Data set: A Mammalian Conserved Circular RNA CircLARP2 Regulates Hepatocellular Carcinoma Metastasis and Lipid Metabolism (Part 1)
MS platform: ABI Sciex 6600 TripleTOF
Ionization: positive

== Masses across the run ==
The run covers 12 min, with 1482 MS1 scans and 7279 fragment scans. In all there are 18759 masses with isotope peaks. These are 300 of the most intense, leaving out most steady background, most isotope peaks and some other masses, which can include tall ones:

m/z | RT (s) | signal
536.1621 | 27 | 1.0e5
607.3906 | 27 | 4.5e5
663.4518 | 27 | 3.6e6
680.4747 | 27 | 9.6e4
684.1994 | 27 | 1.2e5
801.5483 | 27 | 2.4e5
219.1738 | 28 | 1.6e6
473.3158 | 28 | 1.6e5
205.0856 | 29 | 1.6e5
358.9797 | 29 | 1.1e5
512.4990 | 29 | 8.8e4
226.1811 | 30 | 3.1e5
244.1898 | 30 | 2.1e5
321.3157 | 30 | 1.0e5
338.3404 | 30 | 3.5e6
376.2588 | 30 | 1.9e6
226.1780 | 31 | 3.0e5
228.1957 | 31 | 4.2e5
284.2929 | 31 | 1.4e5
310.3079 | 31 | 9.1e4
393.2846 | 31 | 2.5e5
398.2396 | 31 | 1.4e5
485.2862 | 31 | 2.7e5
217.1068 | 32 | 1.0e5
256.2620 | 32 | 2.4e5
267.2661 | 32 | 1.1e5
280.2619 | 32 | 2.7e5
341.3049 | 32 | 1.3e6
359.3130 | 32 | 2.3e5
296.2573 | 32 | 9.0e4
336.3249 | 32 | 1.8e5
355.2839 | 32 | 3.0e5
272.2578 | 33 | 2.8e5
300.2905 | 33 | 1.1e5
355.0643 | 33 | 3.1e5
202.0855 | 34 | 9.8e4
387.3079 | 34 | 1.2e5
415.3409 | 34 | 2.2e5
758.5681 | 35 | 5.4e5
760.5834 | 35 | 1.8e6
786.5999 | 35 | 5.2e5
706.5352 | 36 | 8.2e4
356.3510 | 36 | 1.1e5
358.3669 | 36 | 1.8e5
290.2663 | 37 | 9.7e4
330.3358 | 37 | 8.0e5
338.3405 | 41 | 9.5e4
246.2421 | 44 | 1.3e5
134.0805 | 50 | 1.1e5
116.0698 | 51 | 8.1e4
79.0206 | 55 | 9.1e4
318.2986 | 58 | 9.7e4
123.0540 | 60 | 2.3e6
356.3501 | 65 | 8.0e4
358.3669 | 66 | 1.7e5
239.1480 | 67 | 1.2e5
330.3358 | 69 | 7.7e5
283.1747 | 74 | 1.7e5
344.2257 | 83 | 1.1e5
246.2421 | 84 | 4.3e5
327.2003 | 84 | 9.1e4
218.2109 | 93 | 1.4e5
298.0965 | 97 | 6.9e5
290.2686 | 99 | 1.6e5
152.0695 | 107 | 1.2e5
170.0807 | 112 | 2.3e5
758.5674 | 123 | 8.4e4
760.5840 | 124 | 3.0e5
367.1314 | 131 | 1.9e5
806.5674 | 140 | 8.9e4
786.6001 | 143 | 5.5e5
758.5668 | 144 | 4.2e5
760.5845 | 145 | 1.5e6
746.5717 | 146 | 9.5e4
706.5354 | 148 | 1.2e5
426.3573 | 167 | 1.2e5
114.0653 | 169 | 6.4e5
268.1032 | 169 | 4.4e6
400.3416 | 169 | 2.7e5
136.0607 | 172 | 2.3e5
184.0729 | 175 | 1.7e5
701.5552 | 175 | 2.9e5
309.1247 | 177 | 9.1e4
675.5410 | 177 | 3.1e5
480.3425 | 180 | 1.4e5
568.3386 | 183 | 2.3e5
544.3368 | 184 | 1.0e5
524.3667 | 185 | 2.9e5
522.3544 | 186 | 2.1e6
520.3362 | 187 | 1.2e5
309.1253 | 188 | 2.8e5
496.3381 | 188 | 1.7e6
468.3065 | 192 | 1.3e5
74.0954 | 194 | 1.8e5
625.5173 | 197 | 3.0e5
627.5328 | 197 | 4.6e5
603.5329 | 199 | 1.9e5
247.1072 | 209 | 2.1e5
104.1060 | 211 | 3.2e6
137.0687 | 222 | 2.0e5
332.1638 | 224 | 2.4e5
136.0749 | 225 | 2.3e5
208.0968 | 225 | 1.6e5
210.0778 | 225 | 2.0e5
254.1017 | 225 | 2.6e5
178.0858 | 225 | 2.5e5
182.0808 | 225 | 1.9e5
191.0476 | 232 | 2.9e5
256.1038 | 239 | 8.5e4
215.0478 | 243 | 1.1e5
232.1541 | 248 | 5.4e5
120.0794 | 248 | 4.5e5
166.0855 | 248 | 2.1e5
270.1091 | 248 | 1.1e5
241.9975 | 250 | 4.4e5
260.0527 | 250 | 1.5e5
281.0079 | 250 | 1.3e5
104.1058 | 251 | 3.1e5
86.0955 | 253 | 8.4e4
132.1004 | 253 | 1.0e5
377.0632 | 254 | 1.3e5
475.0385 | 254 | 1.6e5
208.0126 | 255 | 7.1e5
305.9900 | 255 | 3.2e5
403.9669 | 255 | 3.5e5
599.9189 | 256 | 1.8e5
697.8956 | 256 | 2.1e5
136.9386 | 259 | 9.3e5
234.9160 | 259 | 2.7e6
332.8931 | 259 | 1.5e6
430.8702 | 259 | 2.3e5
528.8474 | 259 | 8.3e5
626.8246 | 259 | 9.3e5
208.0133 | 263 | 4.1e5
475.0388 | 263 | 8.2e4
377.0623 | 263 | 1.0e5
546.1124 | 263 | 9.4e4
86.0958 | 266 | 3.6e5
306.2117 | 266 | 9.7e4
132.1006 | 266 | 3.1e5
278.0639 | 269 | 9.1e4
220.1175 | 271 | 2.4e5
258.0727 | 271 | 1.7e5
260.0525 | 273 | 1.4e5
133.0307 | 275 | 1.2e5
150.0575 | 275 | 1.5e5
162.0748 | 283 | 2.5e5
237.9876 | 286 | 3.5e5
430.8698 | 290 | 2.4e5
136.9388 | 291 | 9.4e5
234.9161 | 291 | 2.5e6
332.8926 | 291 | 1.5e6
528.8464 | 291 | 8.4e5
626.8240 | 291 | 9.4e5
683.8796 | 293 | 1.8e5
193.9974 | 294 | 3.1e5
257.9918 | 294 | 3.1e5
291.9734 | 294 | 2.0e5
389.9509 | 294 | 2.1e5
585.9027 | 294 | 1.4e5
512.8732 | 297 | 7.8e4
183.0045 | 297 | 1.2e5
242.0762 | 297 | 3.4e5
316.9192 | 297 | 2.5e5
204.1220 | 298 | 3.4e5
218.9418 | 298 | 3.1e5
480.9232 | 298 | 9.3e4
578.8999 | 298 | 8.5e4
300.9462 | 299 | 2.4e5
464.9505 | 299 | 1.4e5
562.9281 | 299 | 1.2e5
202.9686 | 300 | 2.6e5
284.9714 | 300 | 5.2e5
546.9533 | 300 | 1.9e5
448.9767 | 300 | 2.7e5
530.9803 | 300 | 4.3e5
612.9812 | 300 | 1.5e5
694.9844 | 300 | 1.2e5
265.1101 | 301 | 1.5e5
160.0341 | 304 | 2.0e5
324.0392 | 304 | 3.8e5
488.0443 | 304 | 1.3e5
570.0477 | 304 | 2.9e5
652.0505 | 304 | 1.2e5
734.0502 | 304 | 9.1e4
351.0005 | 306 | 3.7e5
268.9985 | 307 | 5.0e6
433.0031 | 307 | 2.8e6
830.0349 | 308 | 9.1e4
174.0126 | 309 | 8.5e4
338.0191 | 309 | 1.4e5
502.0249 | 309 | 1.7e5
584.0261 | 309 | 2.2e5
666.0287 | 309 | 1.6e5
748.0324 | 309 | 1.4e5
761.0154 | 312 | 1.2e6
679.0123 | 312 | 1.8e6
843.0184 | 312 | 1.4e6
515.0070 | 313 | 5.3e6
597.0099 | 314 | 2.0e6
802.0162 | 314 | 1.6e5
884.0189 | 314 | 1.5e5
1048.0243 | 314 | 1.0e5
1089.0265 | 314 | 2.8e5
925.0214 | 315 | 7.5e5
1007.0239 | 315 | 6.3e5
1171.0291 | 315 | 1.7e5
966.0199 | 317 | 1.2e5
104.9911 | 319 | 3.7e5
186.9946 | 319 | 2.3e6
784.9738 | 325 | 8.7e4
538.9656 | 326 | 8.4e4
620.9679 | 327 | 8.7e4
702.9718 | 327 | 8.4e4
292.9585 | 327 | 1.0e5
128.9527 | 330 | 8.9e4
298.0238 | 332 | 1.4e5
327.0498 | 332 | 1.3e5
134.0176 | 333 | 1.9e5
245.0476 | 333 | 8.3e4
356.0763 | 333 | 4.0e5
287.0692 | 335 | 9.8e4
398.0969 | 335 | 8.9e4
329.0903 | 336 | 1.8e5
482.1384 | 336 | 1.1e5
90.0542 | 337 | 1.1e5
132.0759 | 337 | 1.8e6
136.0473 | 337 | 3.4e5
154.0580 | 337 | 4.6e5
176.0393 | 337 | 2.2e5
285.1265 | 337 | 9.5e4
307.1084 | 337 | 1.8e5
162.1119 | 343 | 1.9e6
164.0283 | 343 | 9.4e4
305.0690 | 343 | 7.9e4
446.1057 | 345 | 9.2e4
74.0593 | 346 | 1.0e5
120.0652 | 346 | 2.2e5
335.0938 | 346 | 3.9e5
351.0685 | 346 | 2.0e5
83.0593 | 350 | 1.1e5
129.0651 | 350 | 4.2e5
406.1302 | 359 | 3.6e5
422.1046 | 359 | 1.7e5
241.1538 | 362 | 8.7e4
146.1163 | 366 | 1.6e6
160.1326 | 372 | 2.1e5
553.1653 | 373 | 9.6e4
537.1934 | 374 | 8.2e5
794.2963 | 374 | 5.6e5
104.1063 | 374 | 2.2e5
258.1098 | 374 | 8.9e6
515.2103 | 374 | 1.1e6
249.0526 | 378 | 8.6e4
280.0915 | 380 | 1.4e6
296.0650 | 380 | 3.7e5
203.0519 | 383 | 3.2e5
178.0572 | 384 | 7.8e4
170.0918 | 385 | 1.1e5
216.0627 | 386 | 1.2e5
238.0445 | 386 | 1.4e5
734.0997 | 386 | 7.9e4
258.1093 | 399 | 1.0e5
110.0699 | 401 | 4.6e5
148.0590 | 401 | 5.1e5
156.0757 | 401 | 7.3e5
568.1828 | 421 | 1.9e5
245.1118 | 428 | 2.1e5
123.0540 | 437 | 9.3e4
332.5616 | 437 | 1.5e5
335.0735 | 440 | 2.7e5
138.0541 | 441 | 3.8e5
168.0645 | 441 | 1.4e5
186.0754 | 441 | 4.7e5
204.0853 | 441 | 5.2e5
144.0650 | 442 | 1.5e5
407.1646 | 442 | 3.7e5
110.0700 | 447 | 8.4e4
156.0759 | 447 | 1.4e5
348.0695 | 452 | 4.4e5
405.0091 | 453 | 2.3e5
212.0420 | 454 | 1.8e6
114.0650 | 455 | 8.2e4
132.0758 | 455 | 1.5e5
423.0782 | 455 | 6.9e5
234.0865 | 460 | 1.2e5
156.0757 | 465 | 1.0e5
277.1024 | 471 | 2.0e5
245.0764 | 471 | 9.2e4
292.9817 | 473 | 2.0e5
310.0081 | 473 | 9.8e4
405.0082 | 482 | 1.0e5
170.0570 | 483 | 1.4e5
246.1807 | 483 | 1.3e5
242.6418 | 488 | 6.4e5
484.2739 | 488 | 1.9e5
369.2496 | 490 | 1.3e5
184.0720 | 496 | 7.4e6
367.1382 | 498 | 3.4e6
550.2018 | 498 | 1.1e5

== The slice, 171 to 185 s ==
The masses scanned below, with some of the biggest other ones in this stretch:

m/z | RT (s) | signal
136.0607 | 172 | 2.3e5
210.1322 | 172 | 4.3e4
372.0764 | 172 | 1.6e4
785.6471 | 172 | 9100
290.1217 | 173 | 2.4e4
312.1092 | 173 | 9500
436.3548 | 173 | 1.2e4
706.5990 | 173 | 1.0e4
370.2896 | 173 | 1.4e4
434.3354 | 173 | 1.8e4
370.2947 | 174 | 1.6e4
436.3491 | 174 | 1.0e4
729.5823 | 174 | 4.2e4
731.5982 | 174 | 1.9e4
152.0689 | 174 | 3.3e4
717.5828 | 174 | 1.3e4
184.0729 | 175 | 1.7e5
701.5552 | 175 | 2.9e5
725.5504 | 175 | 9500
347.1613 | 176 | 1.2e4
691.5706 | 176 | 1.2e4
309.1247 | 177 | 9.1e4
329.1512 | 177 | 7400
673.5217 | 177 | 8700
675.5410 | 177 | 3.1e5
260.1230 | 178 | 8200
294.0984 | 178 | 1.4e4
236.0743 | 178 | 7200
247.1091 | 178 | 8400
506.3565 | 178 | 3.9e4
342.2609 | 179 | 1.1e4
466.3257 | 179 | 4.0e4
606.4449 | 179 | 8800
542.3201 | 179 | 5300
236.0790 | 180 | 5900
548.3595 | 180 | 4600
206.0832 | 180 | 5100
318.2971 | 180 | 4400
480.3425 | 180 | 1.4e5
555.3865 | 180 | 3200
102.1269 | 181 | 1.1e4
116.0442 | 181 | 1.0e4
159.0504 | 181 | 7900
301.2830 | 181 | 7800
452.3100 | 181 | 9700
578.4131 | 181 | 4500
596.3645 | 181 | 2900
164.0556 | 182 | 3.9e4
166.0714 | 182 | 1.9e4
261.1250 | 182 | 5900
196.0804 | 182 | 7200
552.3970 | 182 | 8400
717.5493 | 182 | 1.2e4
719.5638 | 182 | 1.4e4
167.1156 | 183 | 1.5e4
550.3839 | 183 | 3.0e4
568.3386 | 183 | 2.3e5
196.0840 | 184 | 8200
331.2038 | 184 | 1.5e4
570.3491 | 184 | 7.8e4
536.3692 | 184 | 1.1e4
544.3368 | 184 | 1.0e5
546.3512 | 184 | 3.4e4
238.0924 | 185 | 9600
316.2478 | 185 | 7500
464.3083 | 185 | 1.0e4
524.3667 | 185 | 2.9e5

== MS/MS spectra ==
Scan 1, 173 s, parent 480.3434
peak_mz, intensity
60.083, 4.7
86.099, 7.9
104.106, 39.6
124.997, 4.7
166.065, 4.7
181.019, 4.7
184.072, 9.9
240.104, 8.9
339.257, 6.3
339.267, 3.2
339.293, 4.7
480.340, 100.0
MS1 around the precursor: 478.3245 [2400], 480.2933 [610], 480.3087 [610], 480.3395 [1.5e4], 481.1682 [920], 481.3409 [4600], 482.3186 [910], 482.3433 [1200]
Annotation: Ion C24H51NO6P+, likely [M+H]+ of C24H50NO6P; structure open. Class: Glycerophospholipids.
Peak formulas, by exact mass:
- 480.340 = C24H51NO6P+ (precursor)
- 339.267 = C17H40O4P+ loss of C7H11NO2
- 184.072 = C5H15NO4P+
- 104.106 = C5H14NO+

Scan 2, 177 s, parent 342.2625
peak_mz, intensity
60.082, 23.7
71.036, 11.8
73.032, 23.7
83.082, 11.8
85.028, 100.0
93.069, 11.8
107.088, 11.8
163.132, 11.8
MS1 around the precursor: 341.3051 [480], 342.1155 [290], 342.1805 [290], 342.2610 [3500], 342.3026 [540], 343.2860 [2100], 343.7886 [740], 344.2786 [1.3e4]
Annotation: Ion formula C19H36NO4+; adduct and structure open. Class: Fatty Acyls.
Peak formulas, by exact mass:
- 163.132 = C8H19O3+ loss of C11H17NO
- 93.069 = C7H9+
- 85.028 = C4H5O2+
- 60.082 = C3H10N+

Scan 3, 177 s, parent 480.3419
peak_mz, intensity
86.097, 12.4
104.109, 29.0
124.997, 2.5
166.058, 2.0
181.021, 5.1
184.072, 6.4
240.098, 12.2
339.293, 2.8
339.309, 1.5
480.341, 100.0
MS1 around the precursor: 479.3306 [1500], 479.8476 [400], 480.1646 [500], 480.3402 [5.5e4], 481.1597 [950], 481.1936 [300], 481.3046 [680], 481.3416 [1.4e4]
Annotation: Ion formula C24H51NO6P+; adduct and structure open. This scan alone may not settle the call.

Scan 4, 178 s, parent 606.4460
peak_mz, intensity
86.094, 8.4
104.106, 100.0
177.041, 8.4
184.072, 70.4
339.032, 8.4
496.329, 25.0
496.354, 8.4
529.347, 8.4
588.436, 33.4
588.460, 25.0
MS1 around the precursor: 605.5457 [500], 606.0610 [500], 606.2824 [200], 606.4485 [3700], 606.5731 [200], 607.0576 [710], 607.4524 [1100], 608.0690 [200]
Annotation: Fragments are those of a lysophosphatidylcholine. Mass fits LPC 24:1, C32H64NO7P, as [M+H]+.
Peak formulas, by exact mass:
- 588.436 = C32H63NO6P+ loss of H2O
- 184.072 = C5H15NO4P+
- 104.106 = C5H14NO+

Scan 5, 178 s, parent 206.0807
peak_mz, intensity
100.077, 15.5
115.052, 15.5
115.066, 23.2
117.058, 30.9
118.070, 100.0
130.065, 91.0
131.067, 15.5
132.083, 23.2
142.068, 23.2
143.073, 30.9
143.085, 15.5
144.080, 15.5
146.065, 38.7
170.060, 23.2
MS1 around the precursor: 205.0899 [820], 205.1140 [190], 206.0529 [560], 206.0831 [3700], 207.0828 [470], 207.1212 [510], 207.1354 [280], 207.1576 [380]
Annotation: Ion formula C11H12NO3+; adduct and structure open. This scan alone may not settle the call. Much of the strong signal is not assigned to this ion.

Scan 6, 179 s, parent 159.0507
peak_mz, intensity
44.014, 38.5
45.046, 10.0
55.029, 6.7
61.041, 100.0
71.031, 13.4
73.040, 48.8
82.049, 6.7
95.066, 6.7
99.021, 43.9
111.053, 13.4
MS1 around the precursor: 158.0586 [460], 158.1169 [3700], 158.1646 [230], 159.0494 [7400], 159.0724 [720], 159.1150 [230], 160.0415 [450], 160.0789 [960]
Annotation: Likely Allantoin, NC(=O)NC1N=C(O)N=C1O (C4H6N4O3, [M+H]+). Class: Azoles.
Peak formulas, by exact mass:
- 73.040 = C2H5N2O+ loss of C2H2N2O2
- 55.029 = C2H3N2+ loss of C2H4N2O3
- 44.014 = CH2NO+ loss of C3H5N3O2
Structure candidates for C4H6N4O3 [M+H]+, most likely first:
- 0.74 Allantoin, NC(=O)NC1N=C(O)N=C1O
- 0.06 5-diazenyl-6-hydroxy-1,3-diazinane-2,4-dione, N=NC1C(=O)NC(=O)NC1O
- 0.06 (5-hydroxy-2-oxo-1H-imidazol-3-yl)urea, NC(=O)Nn1cc(O)[nH]c1=O
- 0.14 none of these

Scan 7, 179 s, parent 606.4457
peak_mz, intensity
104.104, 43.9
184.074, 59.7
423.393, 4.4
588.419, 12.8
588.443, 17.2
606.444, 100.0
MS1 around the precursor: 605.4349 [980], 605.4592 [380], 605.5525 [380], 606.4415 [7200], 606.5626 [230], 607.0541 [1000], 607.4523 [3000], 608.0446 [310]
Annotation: A weak lead: LPC 24:1, C32H64NO7P, [M+H]+.
Peak formulas, by exact mass:
- 606.444 = C32H65NO7P+ (precursor)
- 588.443 = C32H63NO6P+ loss of H2O

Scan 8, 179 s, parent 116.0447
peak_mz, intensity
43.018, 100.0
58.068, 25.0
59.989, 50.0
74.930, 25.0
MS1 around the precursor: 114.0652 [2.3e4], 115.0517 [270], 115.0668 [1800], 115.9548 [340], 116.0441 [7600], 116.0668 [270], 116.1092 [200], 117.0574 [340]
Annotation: Ion formula probably C3H6N3O2+. Possibly formed in the source.
Peak formulas, by exact mass:
- 43.018 = C2H3O+ loss of CH3N3O

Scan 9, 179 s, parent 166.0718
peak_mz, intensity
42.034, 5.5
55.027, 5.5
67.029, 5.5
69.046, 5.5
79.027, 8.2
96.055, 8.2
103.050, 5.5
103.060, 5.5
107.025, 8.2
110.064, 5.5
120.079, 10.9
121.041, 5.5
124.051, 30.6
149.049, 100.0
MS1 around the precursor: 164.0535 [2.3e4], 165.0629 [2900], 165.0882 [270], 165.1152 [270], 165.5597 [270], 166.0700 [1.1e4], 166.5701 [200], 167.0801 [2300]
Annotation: Ion formula C6H8N5O+; adduct and structure open. This scan alone may not settle the call.

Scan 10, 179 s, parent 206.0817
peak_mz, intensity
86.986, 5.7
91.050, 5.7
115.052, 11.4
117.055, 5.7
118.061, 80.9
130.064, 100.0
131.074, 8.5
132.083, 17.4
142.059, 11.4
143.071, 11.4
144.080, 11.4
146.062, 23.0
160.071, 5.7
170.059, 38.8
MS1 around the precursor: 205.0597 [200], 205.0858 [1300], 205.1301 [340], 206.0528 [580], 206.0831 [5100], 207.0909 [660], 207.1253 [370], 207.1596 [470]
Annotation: Putatively Indolelactic acid (C11H11NO3, [M+H]+): O=C(O)C(O)Cc1c[nH]c2ccccc12. Class: Indoles and derivatives.
Peak formulas, by exact mass:
- 170.059 = C11H8NO+ loss of 2 H2O
- 144.080 = C10H10N+ loss of CH2O3
- 130.064 = C9H8N+ indolylmethyl (quinolinium)
- 117.055 = C5H9O3+ loss of C6H3N

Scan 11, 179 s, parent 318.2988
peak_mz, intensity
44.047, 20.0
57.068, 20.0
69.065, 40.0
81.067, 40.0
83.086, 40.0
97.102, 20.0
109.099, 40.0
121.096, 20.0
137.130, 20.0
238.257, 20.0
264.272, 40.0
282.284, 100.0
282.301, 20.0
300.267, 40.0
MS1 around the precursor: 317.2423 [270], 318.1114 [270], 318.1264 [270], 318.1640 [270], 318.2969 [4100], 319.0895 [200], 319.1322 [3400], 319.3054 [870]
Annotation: Ion formula probably C18H40NO3+. This scan alone may not settle the call. Much of the strong signal is not assigned to this ion.

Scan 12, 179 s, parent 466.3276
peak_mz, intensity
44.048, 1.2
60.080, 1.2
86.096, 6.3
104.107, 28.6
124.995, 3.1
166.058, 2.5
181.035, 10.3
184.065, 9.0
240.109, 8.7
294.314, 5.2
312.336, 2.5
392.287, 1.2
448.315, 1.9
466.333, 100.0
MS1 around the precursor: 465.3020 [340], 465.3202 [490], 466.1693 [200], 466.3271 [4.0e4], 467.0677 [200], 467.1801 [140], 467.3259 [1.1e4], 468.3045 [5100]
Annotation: Ion C23H49NO6P+, likely [M+H]+ of C23H48NO6P; structure open. Class: Glycerophospholipids.
Peak formulas, by exact mass:
- 466.333 = C23H49NO6P+ (precursor)
- 448.315 = C23H47NO5P+ loss of H2O
- 294.314 = C20H40N+ loss of C3H9O6P
- 104.107 = C5H14NO+
- 86.096 = C5H12N+
- 60.080 = C3H10N+

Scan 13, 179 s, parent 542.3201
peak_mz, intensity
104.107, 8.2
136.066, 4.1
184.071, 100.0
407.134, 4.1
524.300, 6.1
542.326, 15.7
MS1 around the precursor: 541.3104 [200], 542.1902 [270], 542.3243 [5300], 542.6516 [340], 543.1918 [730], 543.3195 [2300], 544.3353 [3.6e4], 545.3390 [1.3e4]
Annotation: Ion formula probably C26H50NNaO7P+. This ion alone may not settle the call.
Peak formulas, by exact mass:
- 542.326 = C26H50NNaO7P+ (precursor)
- 104.107 = C5H14NO+

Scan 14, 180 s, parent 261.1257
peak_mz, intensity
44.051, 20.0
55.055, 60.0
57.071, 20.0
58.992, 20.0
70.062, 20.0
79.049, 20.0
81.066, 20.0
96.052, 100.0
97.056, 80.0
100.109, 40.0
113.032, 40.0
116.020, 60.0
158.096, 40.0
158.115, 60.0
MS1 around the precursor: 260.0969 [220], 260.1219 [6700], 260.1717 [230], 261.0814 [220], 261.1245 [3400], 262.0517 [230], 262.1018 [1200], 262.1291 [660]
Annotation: Ion formula probably C11H21N2O3S+. This spectrum alone may not be enough to confirm it.

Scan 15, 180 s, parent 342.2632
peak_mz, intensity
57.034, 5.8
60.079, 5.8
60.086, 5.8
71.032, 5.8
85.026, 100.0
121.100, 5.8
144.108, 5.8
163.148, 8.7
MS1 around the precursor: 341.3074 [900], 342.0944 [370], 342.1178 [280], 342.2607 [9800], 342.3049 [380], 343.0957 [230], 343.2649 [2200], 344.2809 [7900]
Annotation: Ion formula C19H36NO4+; adduct and structure open. This scan alone may not settle the call. Much of the strong signal is not assigned to this ion.

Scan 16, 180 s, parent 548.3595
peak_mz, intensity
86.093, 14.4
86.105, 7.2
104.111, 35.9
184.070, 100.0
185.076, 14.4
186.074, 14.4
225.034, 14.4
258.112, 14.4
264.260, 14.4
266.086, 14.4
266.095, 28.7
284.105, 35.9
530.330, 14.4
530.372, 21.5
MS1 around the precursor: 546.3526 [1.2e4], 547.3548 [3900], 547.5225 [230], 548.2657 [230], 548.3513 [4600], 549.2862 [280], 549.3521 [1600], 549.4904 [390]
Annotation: Ion formula probably C28H53NO7P+. The selected precursor is its M+2 isotope peak.

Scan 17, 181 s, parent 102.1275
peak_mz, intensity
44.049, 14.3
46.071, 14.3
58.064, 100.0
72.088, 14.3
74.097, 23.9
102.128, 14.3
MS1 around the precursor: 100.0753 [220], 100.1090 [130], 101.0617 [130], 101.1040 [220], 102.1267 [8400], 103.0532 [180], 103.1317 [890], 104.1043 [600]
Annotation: Ion C6H16N+, likely [M+H]+ of C6H15N; structure open. Class: Organonitrogen compounds.
Peak formulas, by exact mass:
- 102.128 = C6H16N+ (precursor)
- 74.097 = C4H12N+ loss of C2H4
- 58.064 = C3H8N+ loss of C3H8
- 44.049 = C2H6N+ loss of C4H10

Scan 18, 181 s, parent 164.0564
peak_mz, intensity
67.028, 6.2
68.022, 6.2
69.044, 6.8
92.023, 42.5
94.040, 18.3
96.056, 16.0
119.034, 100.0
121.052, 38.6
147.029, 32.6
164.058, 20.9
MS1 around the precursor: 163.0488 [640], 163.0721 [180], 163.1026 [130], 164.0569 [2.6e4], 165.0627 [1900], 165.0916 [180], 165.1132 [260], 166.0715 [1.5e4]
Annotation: C6H5N5O, [M+H]+: Pterin or an isomer (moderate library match). n1ccnc2c(O)nc(=N)[nH]c12. Class: Organoheterocyclic compounds / Pteridines and derivatives.
Peak formulas, by exact mass:
- 164.058 = C6H6N5O+ (precursor)
- 121.052 = C5H5N4+ loss of HNCO
- 119.034 = C5H3N4+ loss of CH3NO
- 96.056 = C4H6N3+ loss of C2N2O
- 94.040 = C4H4N3+ loss of C2H2N2O
- 92.023 = C4H2N3+ loss of C2H4N2O
- 69.044 = C3H5N2+ loss of C3HN3O
- 67.028 = C3H3N2+ loss of C3H3N3O

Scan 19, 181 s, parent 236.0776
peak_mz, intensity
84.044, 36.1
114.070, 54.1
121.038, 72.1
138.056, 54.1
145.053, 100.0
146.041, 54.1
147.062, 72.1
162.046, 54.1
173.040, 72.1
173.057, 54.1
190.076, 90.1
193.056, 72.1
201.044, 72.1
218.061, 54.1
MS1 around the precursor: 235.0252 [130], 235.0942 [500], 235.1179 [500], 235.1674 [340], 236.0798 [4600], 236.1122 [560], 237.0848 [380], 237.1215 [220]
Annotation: Ion formula probably C9H10N5O3+. This scan alone may not settle the call. Much of the strong signal is not assigned to this ion.

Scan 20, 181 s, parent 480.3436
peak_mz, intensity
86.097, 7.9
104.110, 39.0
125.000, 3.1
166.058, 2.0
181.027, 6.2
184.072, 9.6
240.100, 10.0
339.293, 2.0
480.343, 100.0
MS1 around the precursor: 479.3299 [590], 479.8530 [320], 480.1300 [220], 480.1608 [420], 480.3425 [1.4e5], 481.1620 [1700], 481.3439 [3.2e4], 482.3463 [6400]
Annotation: Ion formula C24H51NO6P+; adduct and structure open.

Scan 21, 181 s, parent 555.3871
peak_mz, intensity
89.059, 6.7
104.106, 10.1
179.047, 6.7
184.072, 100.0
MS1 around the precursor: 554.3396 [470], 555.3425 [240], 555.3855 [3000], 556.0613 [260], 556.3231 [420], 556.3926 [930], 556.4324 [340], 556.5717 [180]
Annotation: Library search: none. No confident formula. Fragments with one fitting formula: 104.106 C5H14NO+, 89.059 C4H9O2+.

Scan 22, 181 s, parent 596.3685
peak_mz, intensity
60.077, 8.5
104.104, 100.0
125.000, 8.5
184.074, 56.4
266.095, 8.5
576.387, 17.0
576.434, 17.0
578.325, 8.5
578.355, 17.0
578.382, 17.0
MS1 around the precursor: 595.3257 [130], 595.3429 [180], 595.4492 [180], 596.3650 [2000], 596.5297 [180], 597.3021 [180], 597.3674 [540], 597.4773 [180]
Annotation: Ion formula probably C32H55NO7P+. This scan alone may not settle the call.

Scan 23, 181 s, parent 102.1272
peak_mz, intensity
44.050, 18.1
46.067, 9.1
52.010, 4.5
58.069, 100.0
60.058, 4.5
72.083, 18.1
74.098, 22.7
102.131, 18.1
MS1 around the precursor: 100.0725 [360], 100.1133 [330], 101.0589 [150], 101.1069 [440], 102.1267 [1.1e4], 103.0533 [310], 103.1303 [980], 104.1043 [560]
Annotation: Ion formula C6H16N+; adduct and structure open. This scan alone may not settle the call. Much of the strong signal is not assigned to this ion.

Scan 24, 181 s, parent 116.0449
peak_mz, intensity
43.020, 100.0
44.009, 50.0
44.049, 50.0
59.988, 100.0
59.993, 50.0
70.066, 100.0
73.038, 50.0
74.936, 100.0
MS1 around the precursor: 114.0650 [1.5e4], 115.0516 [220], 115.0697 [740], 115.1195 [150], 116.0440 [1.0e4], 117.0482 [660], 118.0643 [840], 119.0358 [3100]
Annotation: Ion formula probably C3H6N3O2+. Possibly formed in the source. Much of the strong signal is not assigned to this ion.

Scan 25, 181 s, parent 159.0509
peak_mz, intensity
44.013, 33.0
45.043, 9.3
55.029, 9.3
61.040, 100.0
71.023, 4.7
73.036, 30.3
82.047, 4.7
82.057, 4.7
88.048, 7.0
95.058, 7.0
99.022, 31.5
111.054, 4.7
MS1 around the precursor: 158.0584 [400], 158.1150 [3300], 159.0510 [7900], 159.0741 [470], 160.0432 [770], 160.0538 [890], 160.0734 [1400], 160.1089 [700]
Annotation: [M+H]+ of C4H6N4O3; best candidate, uncertain: Allantoin, NC(=O)NC1N=C(O)N=C1O. Class: Azoles. This scan alone may not settle the call.
Peak formulas, by exact mass:
- 71.023 = C2H3N2O+ loss of C2H4N2O2
- 55.029 = C2H3N2+ loss of C2H4N2O3
- 44.013 = CH2NO+ loss of C3H5N3O2
Structure candidates for C4H6N4O3 [M+H]+, most likely first:
- 0.70 Allantoin, NC(=O)NC1N=C(O)N=C1O
- 0.05 5-diazenyl-6-hydroxy-1,3-diazinane-2,4-dione, N=NC1C(=O)NC(=O)NC1O
- 0.05 (5-hydroxy-2-oxo-1H-imidazol-3-yl)urea, NC(=O)Nn1cc(O)[nH]c1=O
- 0.20 none of these

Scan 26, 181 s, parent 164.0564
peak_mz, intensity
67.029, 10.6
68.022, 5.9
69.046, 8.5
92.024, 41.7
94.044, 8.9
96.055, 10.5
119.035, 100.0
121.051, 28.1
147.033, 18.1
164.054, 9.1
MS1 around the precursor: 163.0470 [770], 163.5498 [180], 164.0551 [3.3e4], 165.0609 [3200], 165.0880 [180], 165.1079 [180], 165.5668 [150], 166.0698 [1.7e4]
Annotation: Tentative: Pterin (C6H5N5O, [M+H]+), N=c1nc(O)c2nccnc2[nH]1, or a close isomer. Compound class: Pteridines and derivatives.
Peak formulas, by exact mass:
- 121.051 = C5H5N4+ loss of HNCO
- 119.035 = C5H3N4+ loss of CH3NO
- 96.055 = C4H6N3+ loss of C2N2O
- 92.024 = C4H2N3+ loss of C2H4N2O
- 67.029 = C3H3N2+ loss of C3H3N3O

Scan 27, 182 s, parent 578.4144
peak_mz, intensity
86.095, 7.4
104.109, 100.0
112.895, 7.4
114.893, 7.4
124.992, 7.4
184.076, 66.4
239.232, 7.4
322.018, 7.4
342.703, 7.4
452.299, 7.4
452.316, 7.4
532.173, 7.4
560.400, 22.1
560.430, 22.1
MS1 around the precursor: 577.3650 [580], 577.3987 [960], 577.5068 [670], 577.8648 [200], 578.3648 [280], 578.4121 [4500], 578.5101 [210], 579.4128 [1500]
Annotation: Ion formula probably C30H61NO7P+. This scan alone may not settle the call.

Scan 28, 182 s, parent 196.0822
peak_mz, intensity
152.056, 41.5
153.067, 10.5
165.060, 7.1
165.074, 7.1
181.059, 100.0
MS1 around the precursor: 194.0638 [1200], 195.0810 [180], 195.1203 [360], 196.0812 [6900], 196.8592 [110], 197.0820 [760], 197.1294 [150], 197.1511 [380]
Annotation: Ion C7H10N5O2+, likely [M+H]+ of C7H9N5O2; structure open. This scan alone may not settle the call.
Peak formulas, by exact mass:
- 152.056 = C5H6N5O+ loss of C2H4O

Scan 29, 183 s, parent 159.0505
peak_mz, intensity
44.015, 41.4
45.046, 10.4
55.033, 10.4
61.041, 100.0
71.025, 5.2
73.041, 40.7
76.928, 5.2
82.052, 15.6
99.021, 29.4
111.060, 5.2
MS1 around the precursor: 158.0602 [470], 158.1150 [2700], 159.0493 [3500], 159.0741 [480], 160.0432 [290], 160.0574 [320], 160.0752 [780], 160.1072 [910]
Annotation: C4H6N4O3, seen as [M+H]+. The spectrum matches Allantoin, C(N)(=O)NC1NC(=O)NC1=O (MSI level 2). Belongs to Organoheterocyclic compounds / Azoles.
Peak formulas, by exact mass:
- 73.041 = C2H5N2O+ loss of C2H2N2O2
- 71.025 = C2H3N2O+ loss of C2H4N2O2

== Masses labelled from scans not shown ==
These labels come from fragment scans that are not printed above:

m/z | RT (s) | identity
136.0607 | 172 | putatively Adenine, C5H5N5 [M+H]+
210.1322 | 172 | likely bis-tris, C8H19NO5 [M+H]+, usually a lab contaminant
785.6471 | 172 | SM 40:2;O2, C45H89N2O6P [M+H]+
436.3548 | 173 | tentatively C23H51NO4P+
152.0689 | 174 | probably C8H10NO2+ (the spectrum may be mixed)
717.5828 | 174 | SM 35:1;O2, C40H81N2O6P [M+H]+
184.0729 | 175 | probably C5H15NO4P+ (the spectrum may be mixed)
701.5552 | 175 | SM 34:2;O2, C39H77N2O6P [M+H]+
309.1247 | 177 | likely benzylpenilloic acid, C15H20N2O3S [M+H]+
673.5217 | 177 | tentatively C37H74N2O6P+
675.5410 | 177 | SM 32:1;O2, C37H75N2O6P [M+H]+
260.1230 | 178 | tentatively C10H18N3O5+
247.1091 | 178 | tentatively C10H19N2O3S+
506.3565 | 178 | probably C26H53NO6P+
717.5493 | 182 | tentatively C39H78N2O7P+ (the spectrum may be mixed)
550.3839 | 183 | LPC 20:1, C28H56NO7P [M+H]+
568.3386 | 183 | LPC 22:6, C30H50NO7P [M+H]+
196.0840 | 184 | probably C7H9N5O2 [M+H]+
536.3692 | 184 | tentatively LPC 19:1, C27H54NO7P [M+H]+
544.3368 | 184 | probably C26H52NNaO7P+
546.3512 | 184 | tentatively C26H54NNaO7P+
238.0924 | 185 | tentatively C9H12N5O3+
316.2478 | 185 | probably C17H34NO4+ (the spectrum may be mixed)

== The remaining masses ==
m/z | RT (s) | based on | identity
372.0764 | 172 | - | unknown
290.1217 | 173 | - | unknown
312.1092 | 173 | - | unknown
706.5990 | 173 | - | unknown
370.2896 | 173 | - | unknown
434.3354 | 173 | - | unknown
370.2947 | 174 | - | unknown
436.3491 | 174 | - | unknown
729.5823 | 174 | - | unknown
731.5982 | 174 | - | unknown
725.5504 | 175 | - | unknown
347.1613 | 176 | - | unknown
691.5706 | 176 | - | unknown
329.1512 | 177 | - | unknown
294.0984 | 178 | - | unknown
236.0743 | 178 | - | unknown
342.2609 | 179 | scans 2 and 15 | C19H36NO4+
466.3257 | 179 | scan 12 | probably C23H48NO6P [M+H]+
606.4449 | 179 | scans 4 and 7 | LPC 24:1, C32H64NO7P [M+H]+
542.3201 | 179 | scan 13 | tentatively C26H50NNaO7P+
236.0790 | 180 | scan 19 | tentatively C9H10N5O3+ (the spectrum may be mixed)
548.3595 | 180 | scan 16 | perhaps an isotope peak of C28H53NO7P+
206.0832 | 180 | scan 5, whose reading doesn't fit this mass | unknown
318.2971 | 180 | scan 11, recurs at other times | tentatively C18H40NO3+ (the spectrum may be mixed) (perhaps background, or a peak's tail)
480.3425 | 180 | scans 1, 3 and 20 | probably C24H50NO6P [M+H]+
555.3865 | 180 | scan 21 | unknown
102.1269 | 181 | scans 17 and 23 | probably C6H15N [M+H]+
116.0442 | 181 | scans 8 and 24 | tentatively C3H6N3O2+
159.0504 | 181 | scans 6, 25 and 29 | likely Allantoin, C4H6N4O3 [M+H]+
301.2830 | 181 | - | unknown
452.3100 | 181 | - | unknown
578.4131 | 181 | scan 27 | tentatively C30H61NO7P+
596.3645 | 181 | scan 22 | tentatively C32H55NO7P+
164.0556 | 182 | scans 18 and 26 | tentatively Pterin or an isomer, C6H5N5O [M+H]+
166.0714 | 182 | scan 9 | probably C6H8N5O+
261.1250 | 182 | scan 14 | tentatively C11H21N2O3S+
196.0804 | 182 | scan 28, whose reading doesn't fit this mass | unknown
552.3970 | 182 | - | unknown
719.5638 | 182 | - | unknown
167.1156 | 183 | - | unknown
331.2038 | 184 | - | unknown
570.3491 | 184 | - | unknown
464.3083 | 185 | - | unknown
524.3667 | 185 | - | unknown